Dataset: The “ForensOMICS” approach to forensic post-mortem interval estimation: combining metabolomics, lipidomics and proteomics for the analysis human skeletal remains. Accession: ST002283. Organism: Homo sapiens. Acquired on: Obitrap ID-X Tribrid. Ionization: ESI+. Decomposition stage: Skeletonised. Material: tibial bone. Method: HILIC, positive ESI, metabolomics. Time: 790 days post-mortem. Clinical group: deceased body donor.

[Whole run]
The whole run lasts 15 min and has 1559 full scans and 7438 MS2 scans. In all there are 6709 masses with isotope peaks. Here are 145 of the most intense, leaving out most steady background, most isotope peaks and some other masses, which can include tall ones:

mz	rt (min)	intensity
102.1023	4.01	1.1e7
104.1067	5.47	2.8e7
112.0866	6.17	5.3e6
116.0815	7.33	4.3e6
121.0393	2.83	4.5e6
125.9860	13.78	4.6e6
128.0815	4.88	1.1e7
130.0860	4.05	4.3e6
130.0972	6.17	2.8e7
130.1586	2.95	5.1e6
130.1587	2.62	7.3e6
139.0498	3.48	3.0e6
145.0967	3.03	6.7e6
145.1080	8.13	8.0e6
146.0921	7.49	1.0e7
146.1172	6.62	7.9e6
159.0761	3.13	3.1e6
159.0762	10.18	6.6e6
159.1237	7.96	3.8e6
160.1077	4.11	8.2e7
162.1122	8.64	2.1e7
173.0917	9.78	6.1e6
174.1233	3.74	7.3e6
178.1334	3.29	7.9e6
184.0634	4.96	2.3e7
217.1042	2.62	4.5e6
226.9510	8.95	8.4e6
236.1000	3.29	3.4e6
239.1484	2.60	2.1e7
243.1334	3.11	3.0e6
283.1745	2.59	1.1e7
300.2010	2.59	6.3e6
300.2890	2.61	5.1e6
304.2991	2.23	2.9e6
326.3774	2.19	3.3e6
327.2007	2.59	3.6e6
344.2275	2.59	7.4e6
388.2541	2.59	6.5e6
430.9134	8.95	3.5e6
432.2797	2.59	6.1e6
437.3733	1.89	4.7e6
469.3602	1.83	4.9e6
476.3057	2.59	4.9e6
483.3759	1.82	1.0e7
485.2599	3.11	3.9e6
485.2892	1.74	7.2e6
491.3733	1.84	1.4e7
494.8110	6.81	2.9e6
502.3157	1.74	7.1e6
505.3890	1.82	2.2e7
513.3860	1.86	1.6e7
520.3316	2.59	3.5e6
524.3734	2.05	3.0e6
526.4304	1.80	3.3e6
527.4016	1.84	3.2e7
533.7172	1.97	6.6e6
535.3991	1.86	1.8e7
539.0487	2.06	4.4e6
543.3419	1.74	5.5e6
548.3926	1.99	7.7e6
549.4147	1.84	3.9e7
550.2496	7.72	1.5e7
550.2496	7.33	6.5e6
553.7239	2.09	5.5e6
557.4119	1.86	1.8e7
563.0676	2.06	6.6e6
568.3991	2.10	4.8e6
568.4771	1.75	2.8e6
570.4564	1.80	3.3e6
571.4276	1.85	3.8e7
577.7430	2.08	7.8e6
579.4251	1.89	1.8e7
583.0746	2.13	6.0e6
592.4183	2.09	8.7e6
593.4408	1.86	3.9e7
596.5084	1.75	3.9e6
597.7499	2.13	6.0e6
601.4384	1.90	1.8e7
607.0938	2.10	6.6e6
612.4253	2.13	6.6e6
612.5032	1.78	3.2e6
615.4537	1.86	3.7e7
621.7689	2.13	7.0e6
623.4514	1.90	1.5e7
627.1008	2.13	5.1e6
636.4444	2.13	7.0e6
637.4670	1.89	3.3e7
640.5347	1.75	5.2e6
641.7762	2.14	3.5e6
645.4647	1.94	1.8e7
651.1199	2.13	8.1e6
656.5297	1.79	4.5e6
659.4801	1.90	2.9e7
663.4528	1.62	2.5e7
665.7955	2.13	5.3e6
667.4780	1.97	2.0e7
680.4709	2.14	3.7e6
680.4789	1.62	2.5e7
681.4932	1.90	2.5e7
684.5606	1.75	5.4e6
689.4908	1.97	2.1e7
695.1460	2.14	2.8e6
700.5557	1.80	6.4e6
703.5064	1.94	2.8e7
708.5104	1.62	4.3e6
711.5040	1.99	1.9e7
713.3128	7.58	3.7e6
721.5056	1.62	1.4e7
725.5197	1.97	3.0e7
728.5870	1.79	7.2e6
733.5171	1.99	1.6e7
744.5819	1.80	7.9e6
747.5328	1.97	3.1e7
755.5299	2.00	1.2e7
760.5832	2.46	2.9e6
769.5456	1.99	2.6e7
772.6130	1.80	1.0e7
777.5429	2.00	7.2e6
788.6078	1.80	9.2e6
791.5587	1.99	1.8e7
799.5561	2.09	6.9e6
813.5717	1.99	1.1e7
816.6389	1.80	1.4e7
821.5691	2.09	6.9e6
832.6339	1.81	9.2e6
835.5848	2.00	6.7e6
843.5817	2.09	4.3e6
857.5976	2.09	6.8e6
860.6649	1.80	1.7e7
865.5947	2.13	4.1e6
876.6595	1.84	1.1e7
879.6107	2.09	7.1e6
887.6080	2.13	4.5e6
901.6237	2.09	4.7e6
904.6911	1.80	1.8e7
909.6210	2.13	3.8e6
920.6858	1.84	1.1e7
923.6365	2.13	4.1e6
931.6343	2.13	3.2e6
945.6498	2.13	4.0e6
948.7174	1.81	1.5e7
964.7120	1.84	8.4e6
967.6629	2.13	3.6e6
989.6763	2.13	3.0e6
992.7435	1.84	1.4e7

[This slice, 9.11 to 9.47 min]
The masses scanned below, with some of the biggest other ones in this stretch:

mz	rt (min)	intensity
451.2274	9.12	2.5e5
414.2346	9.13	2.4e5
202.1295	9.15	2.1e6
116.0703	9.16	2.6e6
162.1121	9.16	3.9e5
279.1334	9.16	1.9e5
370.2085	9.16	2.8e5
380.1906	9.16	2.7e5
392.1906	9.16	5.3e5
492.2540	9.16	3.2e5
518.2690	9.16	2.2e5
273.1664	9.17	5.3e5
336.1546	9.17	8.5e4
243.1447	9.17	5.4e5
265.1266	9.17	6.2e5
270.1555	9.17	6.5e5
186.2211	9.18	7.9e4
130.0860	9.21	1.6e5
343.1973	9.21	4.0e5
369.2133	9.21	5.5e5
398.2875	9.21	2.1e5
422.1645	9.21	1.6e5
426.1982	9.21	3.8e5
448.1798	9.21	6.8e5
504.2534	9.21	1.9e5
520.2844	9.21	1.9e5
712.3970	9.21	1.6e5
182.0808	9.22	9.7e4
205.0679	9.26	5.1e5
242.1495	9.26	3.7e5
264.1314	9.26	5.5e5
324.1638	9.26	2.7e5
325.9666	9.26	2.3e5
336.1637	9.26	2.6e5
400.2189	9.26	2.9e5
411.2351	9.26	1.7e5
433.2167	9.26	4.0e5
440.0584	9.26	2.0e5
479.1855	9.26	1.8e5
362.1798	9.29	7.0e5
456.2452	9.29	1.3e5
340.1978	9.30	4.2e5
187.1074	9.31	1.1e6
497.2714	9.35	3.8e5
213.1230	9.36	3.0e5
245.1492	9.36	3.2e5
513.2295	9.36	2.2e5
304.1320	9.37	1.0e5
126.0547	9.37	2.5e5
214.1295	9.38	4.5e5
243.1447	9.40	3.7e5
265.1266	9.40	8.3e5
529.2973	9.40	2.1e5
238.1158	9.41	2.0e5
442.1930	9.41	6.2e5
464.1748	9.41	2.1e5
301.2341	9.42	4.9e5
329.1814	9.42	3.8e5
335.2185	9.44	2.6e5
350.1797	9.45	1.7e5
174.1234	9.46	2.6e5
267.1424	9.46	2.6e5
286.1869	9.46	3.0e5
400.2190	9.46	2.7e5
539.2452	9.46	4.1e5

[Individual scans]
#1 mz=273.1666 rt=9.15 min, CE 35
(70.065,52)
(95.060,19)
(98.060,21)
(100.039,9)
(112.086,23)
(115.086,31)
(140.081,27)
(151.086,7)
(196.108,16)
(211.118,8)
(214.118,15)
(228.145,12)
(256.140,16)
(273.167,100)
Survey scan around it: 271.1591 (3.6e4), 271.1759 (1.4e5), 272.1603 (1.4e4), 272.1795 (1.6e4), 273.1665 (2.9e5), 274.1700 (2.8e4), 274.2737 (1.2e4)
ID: C10H21N6O3+; most likely C10H20N6O3 as [M+H]+. No structure assigned. Class: Carboxylic acids and derivatives.
Peak formulas, by exact mass:
  273.167 precursor
  256.140 C10H18N5O3+
  228.145 C9H18N5O2+
  214.118 C9H16N3O3+
  211.118 C9H15N4O2+
  196.108 C9H14N3O2+
  151.086 C8H11N2O+
  140.081 C6H10N3O+
  115.086 C5H11N2O+
  112.086 C5H10N3+
  100.039 C4H6NO2+
  98.060 C5H8NO+
  95.060 C5H7N2+
  70.065 C4H8N+

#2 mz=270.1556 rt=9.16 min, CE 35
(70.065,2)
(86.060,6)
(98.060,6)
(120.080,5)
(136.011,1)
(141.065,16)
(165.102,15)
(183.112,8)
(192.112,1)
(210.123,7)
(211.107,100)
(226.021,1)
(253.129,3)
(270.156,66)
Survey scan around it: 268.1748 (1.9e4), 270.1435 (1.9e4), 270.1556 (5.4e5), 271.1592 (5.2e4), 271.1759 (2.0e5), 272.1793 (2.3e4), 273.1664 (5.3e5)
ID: C11H20N5O3+; most likely C11H19N5O3 as [M+H]+. No structure assigned. Class: Carboxylic acids and derivatives.
Candidates for C11H19N5O3 [M+H]+, with the chance of each:
  20% N=C(N)NCCCC1NC(=O)C2CC(O)CN2C1=O (in silico)
  80% none of these
Peak formulas, by exact mass:
  270.156 precursor
  211.107 C10H15N2O3+
  210.123 C10H16N3O2+
  183.112 C9H15N2O2+
  165.102 C9H13N2O+
  141.065 C6H9N2O2+
  120.080 C8H10N+
  98.060 C5H8NO+
  86.060 C4H8NO+

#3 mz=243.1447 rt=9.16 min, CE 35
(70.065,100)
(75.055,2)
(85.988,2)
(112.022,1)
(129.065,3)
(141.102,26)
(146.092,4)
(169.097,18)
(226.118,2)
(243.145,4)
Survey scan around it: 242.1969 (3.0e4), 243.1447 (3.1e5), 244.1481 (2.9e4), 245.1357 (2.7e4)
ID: C10H19N4O3+; most likely C10H18N4O3 as [M+H]+. No structure assigned. Class: Carboxylic acids and derivatives.
Candidates for C10H18N4O3 [M+H]+, with the chance of each:
  23% CC(NC(=O)C1CCCN1)C(=O)NCC(N)=O (in silico)
  77% none of these
Peak formulas, by exact mass:
  243.145 precursor
  169.097 C8H13N2O2+
  141.102 C7H13N2O+
  70.065 C4H8N+

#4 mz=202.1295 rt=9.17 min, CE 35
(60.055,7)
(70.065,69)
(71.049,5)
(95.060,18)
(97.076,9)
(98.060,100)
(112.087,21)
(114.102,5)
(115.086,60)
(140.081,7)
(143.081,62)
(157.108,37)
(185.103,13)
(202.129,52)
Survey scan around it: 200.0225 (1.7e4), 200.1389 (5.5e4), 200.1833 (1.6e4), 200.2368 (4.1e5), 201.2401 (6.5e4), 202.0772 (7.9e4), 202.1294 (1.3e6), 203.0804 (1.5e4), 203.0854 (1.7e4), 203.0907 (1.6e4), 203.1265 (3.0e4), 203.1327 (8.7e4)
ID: C7H16N5O2+; most likely C7H15N5O2 as [M+H]+. No structure assigned. Class: Carboxylic acids and derivatives.
Candidates for C7H15N5O2 [M+H]+, with the chance of each:
  8% NC(N)=NCCCC(N)C(=O)NC=O (in silico)
  7% 5-(diaminomethylideneamino)-2-formamidopentanamide, NC(=O)C(CCCN=C(N)N)NC=O (in silico)
  3% 2-(diaminomethylideneamino)-5-formamidopentanamide, NC(=O)C(CCCNC=O)N=C(N)N
  82% none of these
Peak formulas, by exact mass:
  202.129 precursor
  185.103 C7H13N4O2+
  157.108 C6H13N4O+
  143.081 C6H11N2O2+
  140.081 C6H10N3O+
  115.086 C5H11N2O+
  114.102 C5H12N3+
  112.087 C5H10N3+
  98.060 C5H8NO+
  97.076 C5H9N2+
  95.060 C5H7N2+
  71.049 C4H7O+
  70.065 C4H8N+

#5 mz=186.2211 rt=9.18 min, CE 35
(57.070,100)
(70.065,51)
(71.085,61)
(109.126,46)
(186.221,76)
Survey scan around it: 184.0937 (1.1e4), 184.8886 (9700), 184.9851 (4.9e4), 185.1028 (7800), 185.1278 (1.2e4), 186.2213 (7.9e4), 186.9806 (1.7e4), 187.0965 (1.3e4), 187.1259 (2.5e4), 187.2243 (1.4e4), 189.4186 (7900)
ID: Composition C12H28N+; not identified further. Class: Organonitrogen compounds.
Peak formulas, by exact mass:
  186.221 precursor
  71.085 C5H11+
  57.070 C4H9+

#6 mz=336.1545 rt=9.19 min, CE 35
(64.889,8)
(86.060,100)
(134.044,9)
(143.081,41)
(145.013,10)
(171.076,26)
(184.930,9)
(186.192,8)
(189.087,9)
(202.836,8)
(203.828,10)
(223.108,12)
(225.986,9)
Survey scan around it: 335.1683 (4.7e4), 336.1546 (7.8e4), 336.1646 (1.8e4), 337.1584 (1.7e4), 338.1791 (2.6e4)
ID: Tentative formulas, best first: C16H22N3O5+, score 0.63. Under C16H22N3O5+: assigned ions: 223.108 C11H15N2O3+, 189.087 C7H13N2O4+, 171.076 C7H11N2O3+, 145.013 C5H5O5+, 143.081 C6H11N2O2+, 134.044 C4H8NO4+, 86.060 C4H8NO+.

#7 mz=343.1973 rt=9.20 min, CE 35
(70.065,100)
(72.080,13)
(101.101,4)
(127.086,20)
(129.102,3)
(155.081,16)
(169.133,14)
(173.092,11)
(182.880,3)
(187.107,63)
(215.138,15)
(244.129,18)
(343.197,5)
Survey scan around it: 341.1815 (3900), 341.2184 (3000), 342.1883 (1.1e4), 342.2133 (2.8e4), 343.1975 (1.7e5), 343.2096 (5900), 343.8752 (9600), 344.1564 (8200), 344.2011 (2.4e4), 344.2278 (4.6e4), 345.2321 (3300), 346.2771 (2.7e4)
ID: C15H27N4O5+; most likely C15H26N4O5 as [M+H]+. No structure assigned. Class: Polypeptides.
Candidates for C15H26N4O5 [M+H]+, with the chance of each:
  23% CC(NC(=O)C1CCCN1C(=O)CNC(=O)C(N)C(C)C)C(=O)O (in silico)
  77% none of these
Peak formulas, by exact mass:
  343.197 precursor
  244.129 C10H18N3O4+
  215.138 C10H19N2O3+
  187.107 C8H15N2O3+
  173.092 C7H13N2O3+
  169.133 C9H17N2O+
  155.081 C7H11N2O2+
  127.086 C6H11N2O+
  72.080 C4H10N+
  70.065 C4H8N+

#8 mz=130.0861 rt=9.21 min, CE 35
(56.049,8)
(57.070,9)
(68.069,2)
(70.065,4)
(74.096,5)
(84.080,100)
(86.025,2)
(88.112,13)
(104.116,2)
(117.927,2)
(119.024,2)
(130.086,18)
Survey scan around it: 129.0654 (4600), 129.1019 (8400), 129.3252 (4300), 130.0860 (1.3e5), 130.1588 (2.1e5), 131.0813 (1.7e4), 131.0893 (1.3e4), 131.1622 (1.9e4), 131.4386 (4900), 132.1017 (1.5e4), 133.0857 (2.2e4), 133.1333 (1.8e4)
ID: C6H12NO2+; most likely C6H11NO2 as [M+H]+. No structure assigned. Class: Carboxylic acids and derivatives.
Candidates for C6H11NO2 [M+H]+, with the chance of each:
  32% Pipecolic acid, O=C(O)C1CCCCN1
  4% 2-iminohexanoic acid, CCCCC(=N)C(=O)O
  64% none of these
Peak formulas, by exact mass:
  130.086 precursor
  84.080 C5H10N+
  74.096 C4H12N+
  57.070 C4H9+
  56.049 C3H6N+

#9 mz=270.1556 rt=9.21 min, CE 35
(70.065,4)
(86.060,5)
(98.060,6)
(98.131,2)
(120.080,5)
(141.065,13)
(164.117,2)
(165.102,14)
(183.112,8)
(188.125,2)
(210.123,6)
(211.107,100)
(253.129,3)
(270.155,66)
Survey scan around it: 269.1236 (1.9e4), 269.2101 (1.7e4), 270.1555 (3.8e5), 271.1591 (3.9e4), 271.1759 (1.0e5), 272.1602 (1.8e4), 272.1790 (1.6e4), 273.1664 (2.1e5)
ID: C11H20N5O3+; most likely C11H19N5O3 as [M+H]+. No structure assigned. Class: Carboxylic acids and derivatives.
Candidates for C11H19N5O3 [M+H]+, with the chance of each:
  20% N=C(N)NCCCC1NC(=O)C2CC(O)CN2C1=O (in silico)
  80% none of these
Peak formulas, by exact mass:
  270.155 precursor
  211.107 C10H15N2O3+
  210.123 C10H16N3O2+
  183.112 C9H15N2O2+
  165.102 C9H13N2O+
  141.065 C6H9N2O2+
  120.080 C8H10N+
  98.060 C5H8NO+
  86.060 C4H8NO+
  70.065 C4H8N+

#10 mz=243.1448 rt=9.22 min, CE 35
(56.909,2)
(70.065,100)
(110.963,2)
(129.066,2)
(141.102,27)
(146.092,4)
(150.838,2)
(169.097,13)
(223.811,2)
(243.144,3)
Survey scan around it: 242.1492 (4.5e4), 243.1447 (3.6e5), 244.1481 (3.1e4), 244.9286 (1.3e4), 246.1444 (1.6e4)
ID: C10H19N4O3+; most likely C10H18N4O3 as [M+H]+. No structure assigned. Class: Carboxylic acids and derivatives.
Candidates for C10H18N4O3 [M+H]+, with the chance of each:
  23% CC(NC(=O)C1CCCN1)C(=O)NCC(N)=O (in silico)
  77% none of these
Peak formulas, by exact mass:
  243.144 precursor
  169.097 C8H13N2O2+
  141.102 C7H13N2O+
  70.065 C4H8N+

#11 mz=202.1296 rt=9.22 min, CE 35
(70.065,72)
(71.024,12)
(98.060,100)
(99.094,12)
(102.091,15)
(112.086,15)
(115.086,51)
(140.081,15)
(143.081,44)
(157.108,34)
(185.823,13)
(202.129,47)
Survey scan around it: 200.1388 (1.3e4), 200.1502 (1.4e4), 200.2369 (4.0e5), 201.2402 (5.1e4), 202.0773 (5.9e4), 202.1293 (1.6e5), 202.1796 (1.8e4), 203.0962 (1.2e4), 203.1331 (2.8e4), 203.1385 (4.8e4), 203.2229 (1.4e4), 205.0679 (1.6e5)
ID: C7H16N5O2+; most likely C7H15N5O2 as [M+H]+. No structure assigned.
Candidates for C7H15N5O2 [M+H]+, with the chance of each:
  8% NC(N)=NCCCC(N)C(=O)NC=O (in silico)
  7% 5-(diaminomethylideneamino)-2-formamidopentanamide, NC(=O)C(CCCN=C(N)N)NC=O (in silico)
  3% 2-(diaminomethylideneamino)-5-formamidopentanamide, NC(=O)C(CCCNC=O)N=C(N)N
  82% none of these
Peak formulas, by exact mass:
  202.129 precursor
  157.108 C6H13N4O+
  143.081 C6H11N2O2+
  140.081 C6H10N3O+
  115.086 C5H11N2O+
  112.086 C5H10N3+
  102.091 C5H12NO+
  98.060 C5H8NO+
  71.024 C2H3N2O+
  70.065 C4H8N+

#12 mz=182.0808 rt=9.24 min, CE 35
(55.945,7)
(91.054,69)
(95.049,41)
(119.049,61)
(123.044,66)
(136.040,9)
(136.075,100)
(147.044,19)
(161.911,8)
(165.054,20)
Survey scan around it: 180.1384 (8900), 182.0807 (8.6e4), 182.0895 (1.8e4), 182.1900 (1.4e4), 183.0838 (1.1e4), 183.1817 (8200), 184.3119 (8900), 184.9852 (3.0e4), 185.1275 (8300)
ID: C9H11NO3, seen as [M+H]+. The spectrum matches Tyrosine, NC(Cc1ccc(O)cc1)C(=O)O (MSI level 2). Class: Organic acids and derivatives / Carboxylic acids and derivatives.
Peak formulas, by exact mass:
  165.054 C9H9O3+
  147.044 C9H7O2+
  136.075 C8H10NO+
  136.040 C7H6NO2+
  123.044 C7H7O2+
  119.049 C8H7O+
  95.049 C6H7O+
  91.054 C7H7+

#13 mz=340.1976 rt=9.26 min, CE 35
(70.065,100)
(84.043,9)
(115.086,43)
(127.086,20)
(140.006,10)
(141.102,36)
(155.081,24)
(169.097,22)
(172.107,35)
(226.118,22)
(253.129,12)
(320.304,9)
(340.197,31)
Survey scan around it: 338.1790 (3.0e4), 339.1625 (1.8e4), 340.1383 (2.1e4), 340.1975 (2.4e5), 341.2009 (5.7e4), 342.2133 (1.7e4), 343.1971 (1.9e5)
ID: C15H26N5O4+; most likely C15H25N5O4 as [M+H]+. No structure assigned. Class: Polypeptides.
Candidates for C15H25N5O4 [M+H]+, with the chance of each:
  15% CC(NC(=O)C1CCCN1)C(=O)NCC(=O)N1CCCC1C(N)=O (in silico)
  85% none of these
Peak formulas, by exact mass:
  340.197 precursor
  253.129 C11H17N4O3+
  226.118 C10H16N3O3+
  172.107 C7H14N3O2+
  169.097 C8H13N2O2+
  155.081 C7H11N2O2+
  141.102 C7H13N2O+
  127.086 C6H11N2O+
  115.086 C5H11N2O+
  70.065 C4H8N+

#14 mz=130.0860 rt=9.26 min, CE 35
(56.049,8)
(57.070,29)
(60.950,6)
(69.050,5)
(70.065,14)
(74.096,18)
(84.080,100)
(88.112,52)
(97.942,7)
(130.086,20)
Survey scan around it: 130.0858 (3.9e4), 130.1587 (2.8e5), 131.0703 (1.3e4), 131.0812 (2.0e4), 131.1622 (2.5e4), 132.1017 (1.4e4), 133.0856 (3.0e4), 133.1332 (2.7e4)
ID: C6H12NO2+; most likely C6H11NO2 as [M+H]+. No structure assigned.
Candidates for C6H11NO2 [M+H]+, with the chance of each:
  4% 2-iminohexanoic acid, CCCCC(=N)C(=O)O
  4% 2-imino-3-methylpentanoic acid, CCC(C)C(=N)C(=O)O
  3% Pipecolic acid, O=C(O)C1CCCCN1
  89% none of these
Peak formulas, by exact mass:
  130.086 precursor
  84.080 C5H10N+
  74.096 C4H12N+
  70.065 C4H8N+
  57.070 C4H9+
  56.049 C3H6N+

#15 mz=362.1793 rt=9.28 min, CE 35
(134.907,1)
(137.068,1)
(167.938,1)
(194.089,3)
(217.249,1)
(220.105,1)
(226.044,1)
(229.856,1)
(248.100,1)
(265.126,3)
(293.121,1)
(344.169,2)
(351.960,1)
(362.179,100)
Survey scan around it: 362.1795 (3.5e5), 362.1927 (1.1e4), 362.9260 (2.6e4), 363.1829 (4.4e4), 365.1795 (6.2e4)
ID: Comes out with scan 13, and together they fit one molecule, C15H25N5O4, as [M+H]+ there and [M+Na]+ here. The ion is then C15H25N5NaO4+.
Peak formulas, by exact mass:
  362.179 precursor
  344.169 C15H23N5NaO3+
  293.121 C11H18N4NaO4+
  265.126 C10H18N4NaO3+
  248.100 C10H15N3NaO3+
  220.105 C9H15N3NaO2+
  194.089 C7H13N3NaO2+
  137.068 C5H10N2NaO+

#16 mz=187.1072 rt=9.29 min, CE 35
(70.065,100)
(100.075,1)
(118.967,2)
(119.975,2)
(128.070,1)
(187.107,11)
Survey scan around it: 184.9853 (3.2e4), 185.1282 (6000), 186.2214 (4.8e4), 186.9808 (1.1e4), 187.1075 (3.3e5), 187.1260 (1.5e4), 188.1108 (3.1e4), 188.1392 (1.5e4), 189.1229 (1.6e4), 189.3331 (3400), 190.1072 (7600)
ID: C8H15N2O3+; most likely C8H14N2O3 as [M+H]+. No structure assigned. Class: Carboxylic acids and derivatives.
Candidates for C8H14N2O3 [M+H]+, with the chance of each:
  38% H-pro-ala-oh, CC(NC(=O)C1CCCN1)C(=O)O
  4% Alanyl-proline, CC(N)C(=O)N1CCCC1C(=O)O
  58% none of these
Peak formulas, by exact mass:
  187.107 precursor
  70.065 C4H8N+

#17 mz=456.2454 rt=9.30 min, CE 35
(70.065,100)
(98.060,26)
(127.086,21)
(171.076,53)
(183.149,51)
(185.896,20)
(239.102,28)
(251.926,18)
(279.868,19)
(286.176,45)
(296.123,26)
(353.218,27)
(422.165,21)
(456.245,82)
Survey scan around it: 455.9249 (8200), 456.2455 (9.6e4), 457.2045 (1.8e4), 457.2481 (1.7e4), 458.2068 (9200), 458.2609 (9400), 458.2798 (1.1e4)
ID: No annotation.

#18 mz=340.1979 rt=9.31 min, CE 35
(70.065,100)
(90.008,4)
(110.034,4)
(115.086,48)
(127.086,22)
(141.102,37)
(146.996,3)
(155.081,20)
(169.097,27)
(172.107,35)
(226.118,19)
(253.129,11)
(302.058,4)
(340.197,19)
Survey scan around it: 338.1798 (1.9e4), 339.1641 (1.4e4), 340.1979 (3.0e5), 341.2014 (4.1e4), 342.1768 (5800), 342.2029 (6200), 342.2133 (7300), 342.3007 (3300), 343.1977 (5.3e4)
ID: C15H26N5O4+; most likely C15H25N5O4 as [M+H]+. No structure assigned. Class: Polypeptides.
Candidates for C15H25N5O4 [M+H]+, with the chance of each:
  15% CC(NC(=O)C1CCCN1)C(=O)NCC(=O)N1CCCC1C(N)=O (in silico)
  85% none of these
Peak formulas, by exact mass:
  340.197 precursor
  253.129 C11H17N4O3+
  226.118 C10H16N3O3+
  172.107 C7H14N3O2+
  169.097 C8H13N2O2+
  155.081 C7H11N2O2+
  141.102 C7H13N2O+
  127.086 C6H11N2O+
  115.086 C5H11N2O+
  70.065 C4H8N+

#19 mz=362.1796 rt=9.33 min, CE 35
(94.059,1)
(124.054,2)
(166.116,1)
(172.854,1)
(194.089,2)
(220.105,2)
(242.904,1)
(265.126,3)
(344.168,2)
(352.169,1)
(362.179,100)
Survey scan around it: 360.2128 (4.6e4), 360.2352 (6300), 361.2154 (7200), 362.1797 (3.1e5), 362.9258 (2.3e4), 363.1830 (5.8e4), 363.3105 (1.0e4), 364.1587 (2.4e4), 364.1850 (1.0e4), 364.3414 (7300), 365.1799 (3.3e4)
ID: Elutes with scan 13, and together they fit one molecule, C15H25N5O4, as [M+H]+ there and [M+Na]+ here. That would make the ion C15H25N5NaO4+.
Peak formulas, by exact mass:
  362.179 precursor
  344.168 C15H23N5NaO3+
  265.126 C10H18N4NaO3+
  220.105 C9H15N3NaO2+
  194.089 C7H13N3NaO2+

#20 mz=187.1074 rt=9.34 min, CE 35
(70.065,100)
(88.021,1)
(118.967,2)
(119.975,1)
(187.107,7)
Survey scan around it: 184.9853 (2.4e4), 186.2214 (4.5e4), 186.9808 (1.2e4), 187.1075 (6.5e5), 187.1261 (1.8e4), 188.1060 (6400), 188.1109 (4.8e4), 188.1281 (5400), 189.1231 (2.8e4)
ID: C8H15N2O3+; most likely C8H14N2O3 as [M+H]+. No structure assigned. Class: Carboxylic acids and derivatives.
Candidates for C8H14N2O3 [M+H]+, with the chance of each:
  38% H-pro-ala-oh, CC(NC(=O)C1CCCN1)C(=O)O
  4% Alanyl-proline, CC(N)C(=O)N1CCCC1C(=O)O
  58% none of these
Peak formulas, by exact mass:
  187.107 precursor
  70.065 C4H8N+

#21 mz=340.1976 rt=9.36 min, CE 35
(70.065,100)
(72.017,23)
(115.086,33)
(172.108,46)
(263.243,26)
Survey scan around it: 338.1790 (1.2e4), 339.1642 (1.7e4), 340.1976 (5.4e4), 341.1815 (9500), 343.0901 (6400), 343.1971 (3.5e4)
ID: C15H26N5O4+; most likely C15H25N5O4 as [M+H]+. No structure assigned. Class: Polypeptides. A better scan would help confirm this.
Candidates for C15H25N5O4 [M+H]+, with the chance of each:
  14% CC(NC(=O)C1CCCN1)C(=O)NCC(=O)N1CCCC1C(N)=O (in silico)
  86% none of these
Peak formulas, by exact mass:
  172.108 C7H14N3O2+
  115.086 C5H11N2O+
  70.065 C4H8N+

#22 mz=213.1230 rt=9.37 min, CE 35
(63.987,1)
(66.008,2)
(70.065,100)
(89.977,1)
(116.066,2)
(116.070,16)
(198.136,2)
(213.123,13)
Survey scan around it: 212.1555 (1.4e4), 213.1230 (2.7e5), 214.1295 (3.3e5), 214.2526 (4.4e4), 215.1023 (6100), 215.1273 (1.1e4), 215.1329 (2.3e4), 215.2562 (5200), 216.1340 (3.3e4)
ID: C10H17N2O3+; most likely C10H16N2O3 as [M+H]+. No structure assigned. Class: Carboxylic acids and derivatives.
Candidates for C10H16N2O3 [M+H]+, with the chance of each:
  20% Pro-Pro, O=C(O)C1CCCN1C(=O)C1CCCN1
  80% none of these
Peak formulas, by exact mass:
  213.123 precursor
  116.070 C5H10NO2+
  70.065 C4H8N+

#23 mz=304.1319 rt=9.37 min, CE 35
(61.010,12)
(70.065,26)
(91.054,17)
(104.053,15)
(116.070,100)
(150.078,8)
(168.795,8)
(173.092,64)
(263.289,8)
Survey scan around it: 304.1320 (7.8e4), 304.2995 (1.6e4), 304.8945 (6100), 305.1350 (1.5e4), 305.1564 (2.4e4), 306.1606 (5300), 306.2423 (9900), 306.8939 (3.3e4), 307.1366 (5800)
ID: C12H22N3O4S+; most likely C12H21N3O4S as [M+H]+. No structure assigned.
Candidates for C12H21N3O4S [M+H]+, with the chance of each:
  46% Met-Gly-Pro, CSCCC(N)C(=O)NCC(=O)N1CCCC1C(=O)O
  8% Met-Pro-Gly, CSCCC(N)C(=O)N1CCCC1C(=O)NCC(=O)O
  46% none of these
Peak formulas, by exact mass:
  173.092 C7H13N2O3+
  116.070 C5H10NO2+
  104.053 C4H10NS+
  91.054 C7H7+
  70.065 C4H8N+
  61.010 C2H5S+

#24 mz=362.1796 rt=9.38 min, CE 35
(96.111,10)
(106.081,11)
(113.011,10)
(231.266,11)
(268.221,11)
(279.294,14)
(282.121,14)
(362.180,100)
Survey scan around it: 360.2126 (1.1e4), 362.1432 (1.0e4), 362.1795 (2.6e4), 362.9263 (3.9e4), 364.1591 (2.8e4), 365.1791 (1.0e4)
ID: Comes out with scan 13, and together they fit one molecule, C15H25N5O4, as [M+H]+ there and [M+Na]+ here. The ion is then C15H25N5NaO4+.

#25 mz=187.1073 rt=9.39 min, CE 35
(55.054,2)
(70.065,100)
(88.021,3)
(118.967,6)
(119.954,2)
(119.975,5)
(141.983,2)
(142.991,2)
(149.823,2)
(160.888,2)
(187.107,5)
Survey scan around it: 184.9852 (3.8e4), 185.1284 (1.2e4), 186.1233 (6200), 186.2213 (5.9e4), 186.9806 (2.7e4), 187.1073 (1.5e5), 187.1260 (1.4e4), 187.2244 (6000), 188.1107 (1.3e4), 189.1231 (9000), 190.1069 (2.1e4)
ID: C8H15N2O3+; most likely C8H14N2O3 as [M+H]+. No structure assigned. Class: Carboxylic acids and derivatives.
Candidates for C8H14N2O3 [M+H]+, with the chance of each:
  38% H-pro-ala-oh, CC(NC(=O)C1CCCN1)C(=O)O
  4% Alanyl-proline, CC(N)C(=O)N1CCCC1C(=O)O
  58% none of these
Peak formulas, by exact mass:
  187.107 precursor
  70.065 C4H8N+

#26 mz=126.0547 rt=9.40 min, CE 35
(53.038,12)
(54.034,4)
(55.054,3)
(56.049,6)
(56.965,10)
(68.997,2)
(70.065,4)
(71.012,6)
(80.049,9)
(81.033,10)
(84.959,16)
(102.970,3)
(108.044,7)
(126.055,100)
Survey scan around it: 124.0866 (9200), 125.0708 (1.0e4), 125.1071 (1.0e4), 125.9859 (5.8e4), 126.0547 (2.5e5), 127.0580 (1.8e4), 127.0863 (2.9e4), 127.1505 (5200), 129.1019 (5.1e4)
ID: C6H8NO2+; most likely C6H7NO2 as [M+H]+. No structure assigned.
Candidates for C6H7NO2 [M+H]+, with the chance of each:
  9% 7-methyl-4H-1,4-oxazepin-5-one, CC1=CC(=O)NC=CO1
  6% 2-methyl-4H-1,4-oxazepin-5-one, CC1=CNC(=O)C=CO1
  4% Cc1occc(=O)c1N (in silico)
  3% 2-methyl-1,4-oxazepin-6-ol, CC1=CN=CC(O)=CO1
  3% Cc1c(N)occc1=O (in silico)
  75% none of these
Peak formulas, by exact mass:
  126.055 precursor
  108.044 C6H6NO+
  81.033 C5H5O+
  80.049 C5H6N+
  71.012 C3H3O2+
  70.065 C4H8N+
  68.997 C3HO2+
  56.049 C3H6N+
  55.054 C4H7+
  54.034 C3H4N+
  53.038 C4H5+

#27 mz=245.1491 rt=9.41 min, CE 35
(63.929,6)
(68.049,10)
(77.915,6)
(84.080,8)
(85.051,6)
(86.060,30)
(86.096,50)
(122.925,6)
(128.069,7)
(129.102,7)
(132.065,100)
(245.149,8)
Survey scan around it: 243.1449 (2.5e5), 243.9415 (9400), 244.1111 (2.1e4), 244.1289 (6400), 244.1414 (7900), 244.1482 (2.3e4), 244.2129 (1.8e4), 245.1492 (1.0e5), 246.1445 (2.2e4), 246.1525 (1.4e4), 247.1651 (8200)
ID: Tentatively CC(C)CC(N)C(=O)N1CC(O)CC1C(=O)O or a related isomer (C11H20N2O4, [M+H]+). Class: Carboxylic acids and derivatives.
Peak formulas, by exact mass:
  245.149 precursor
  132.065 C5H10NO3+
  129.102 C6H13N2O+
  128.069 C6H10NO2+
  86.096 C5H12N+
  86.060 C4H8NO+
  84.080 C5H10N+
  68.049 C4H6N+

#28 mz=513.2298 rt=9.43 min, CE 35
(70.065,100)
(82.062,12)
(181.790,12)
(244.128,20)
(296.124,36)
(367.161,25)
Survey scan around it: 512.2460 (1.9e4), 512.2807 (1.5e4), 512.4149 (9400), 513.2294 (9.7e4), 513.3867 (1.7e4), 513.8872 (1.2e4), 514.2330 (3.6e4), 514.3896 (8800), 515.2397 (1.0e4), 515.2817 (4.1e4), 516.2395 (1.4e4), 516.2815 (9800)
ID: Ion formula probably C21H33N6O9+.
Peak formulas, by exact mass:
  296.124 C15H20O6+•
  244.128 C10H18N3O4+
  70.065 C4H8N+

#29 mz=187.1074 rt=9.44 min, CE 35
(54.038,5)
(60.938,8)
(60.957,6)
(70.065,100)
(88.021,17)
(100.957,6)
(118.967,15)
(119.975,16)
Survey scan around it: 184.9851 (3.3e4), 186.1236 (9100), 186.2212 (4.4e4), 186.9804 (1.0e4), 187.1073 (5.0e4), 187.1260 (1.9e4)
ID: C8H15N2O3+; most likely C8H14N2O3 as [M+H]+. No structure assigned. A better scan would help confirm this.
Candidates for C8H14N2O3 [M+H]+, with the chance of each:
  20% Alanyl-proline, CC(N)C(=O)N1CCCC1C(=O)O
  6% H-pro-ala-oh, CC(NC(=O)C1CCCN1)C(=O)O
  74% none of these
Peak formulas, by exact mass:
  70.065 C4H8N+

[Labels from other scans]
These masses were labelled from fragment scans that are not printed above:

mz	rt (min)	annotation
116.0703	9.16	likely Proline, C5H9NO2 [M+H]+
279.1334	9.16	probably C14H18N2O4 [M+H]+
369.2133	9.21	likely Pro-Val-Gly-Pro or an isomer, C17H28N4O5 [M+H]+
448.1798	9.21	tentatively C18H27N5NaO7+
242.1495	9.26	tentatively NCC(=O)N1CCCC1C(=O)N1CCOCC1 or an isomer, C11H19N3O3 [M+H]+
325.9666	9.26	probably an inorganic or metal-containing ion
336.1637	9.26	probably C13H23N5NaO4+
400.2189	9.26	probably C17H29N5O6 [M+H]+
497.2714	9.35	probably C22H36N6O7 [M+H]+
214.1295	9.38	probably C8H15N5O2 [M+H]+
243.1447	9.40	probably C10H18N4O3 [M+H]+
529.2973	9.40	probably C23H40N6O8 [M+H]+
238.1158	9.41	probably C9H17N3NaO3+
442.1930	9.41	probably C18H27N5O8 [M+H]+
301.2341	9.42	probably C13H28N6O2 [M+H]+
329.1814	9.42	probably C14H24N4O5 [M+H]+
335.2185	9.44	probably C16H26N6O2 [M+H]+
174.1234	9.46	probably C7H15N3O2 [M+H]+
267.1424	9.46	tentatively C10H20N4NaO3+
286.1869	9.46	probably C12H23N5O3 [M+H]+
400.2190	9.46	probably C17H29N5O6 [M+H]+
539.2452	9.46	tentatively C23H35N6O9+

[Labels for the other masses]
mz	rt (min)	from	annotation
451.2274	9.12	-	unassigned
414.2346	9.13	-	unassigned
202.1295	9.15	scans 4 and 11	probably C7H15N5O2 [M+H]+
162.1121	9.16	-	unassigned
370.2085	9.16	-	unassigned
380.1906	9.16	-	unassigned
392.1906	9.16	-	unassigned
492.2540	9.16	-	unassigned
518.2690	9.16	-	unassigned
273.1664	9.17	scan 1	probably C10H20N6O3 [M+H]+
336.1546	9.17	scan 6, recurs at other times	unassigned (perhaps background, or a peak's tail)
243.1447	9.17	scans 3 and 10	probably C10H18N4O3 [M+H]+
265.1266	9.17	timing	probably [M+Na]+ of the molecule that gives 243.1447 (C10H18N4O3)
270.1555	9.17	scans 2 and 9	probably C11H19N5O3 [M+H]+
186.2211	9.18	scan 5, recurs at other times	C12H28N+ (perhaps background, or a peak's tail)
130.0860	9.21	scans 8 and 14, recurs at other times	probably C6H11NO2 [M+H]+ (perhaps background, or a peak's tail)
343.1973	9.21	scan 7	probably C15H26N4O5 [M+H]+
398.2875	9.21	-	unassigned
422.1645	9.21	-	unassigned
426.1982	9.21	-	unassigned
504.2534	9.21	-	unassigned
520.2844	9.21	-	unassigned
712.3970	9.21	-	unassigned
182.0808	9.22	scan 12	putatively Tyrosine, C9H11NO3 [M+H]+
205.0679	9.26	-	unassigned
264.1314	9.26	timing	probably [M+Na]+ of the molecule that gives 242.1495 (tentatively NCC(=O)N1CCCC1C(=O)N1CCOCC1 or an isomer)
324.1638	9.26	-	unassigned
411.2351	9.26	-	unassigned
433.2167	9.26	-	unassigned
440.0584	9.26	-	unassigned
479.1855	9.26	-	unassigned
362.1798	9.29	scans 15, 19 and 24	probably C15H25N5O4 [M+Na]+
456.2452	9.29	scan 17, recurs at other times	unassigned (perhaps background, or a peak's tail)
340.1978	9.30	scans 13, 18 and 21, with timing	probably [M+H]+ of the molecule that gives 362.1798 (C15H25N5O4)
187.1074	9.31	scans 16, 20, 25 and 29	probably C8H14N2O3 [M+H]+
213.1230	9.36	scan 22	probably C10H16N2O3 [M+H]+
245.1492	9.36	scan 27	tentatively CC(C)CC(N)C(=O)N1CC(O)CC1C(=O)O or an isomer, C11H20N2O4 [M+H]+
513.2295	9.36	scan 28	tentatively C21H33N6O9+
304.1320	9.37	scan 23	probably C12H21N3O4S [M+H]+
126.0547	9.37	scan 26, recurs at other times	probably C6H7NO2 [M+H]+ (perhaps background, or a peak's tail)
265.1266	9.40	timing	probably [M+Na]+ of the molecule that gives 243.1447 (C10H18N4O3)
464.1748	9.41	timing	probably [M+Na]+ of the molecule that gives 442.1930 (C18H27N5O8)
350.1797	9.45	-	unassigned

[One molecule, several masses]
- At 9.17 min, 2 masses probably come from one molecule, C10H18N4O3: 243.1447 [M+H]+ and 265.1266 [M+Na]+.
- At 9.26 min, 2 masses probably come from one molecule, tentatively NCC(=O)N1CCCC1C(=O)N1CCOCC1 or an isomer (C11H19N3O3): 242.1495 [M+H]+ and 264.1314 [M+Na]+.
- At 9.29 min, 2 masses probably come from one molecule, C15H25N5O4: 362.1798 [M+Na]+ and 340.1978 [M+H]+.
- At 9.40 min, 2 masses probably come from one molecule, C10H18N4O3: 243.1447 [M+H]+ and 265.1266 [M+Na]+.
- At 9.41 min, 2 masses probably come from one molecule, C18H27N5O8: 442.1930 [M+H]+ and 464.1748 [M+Na]+.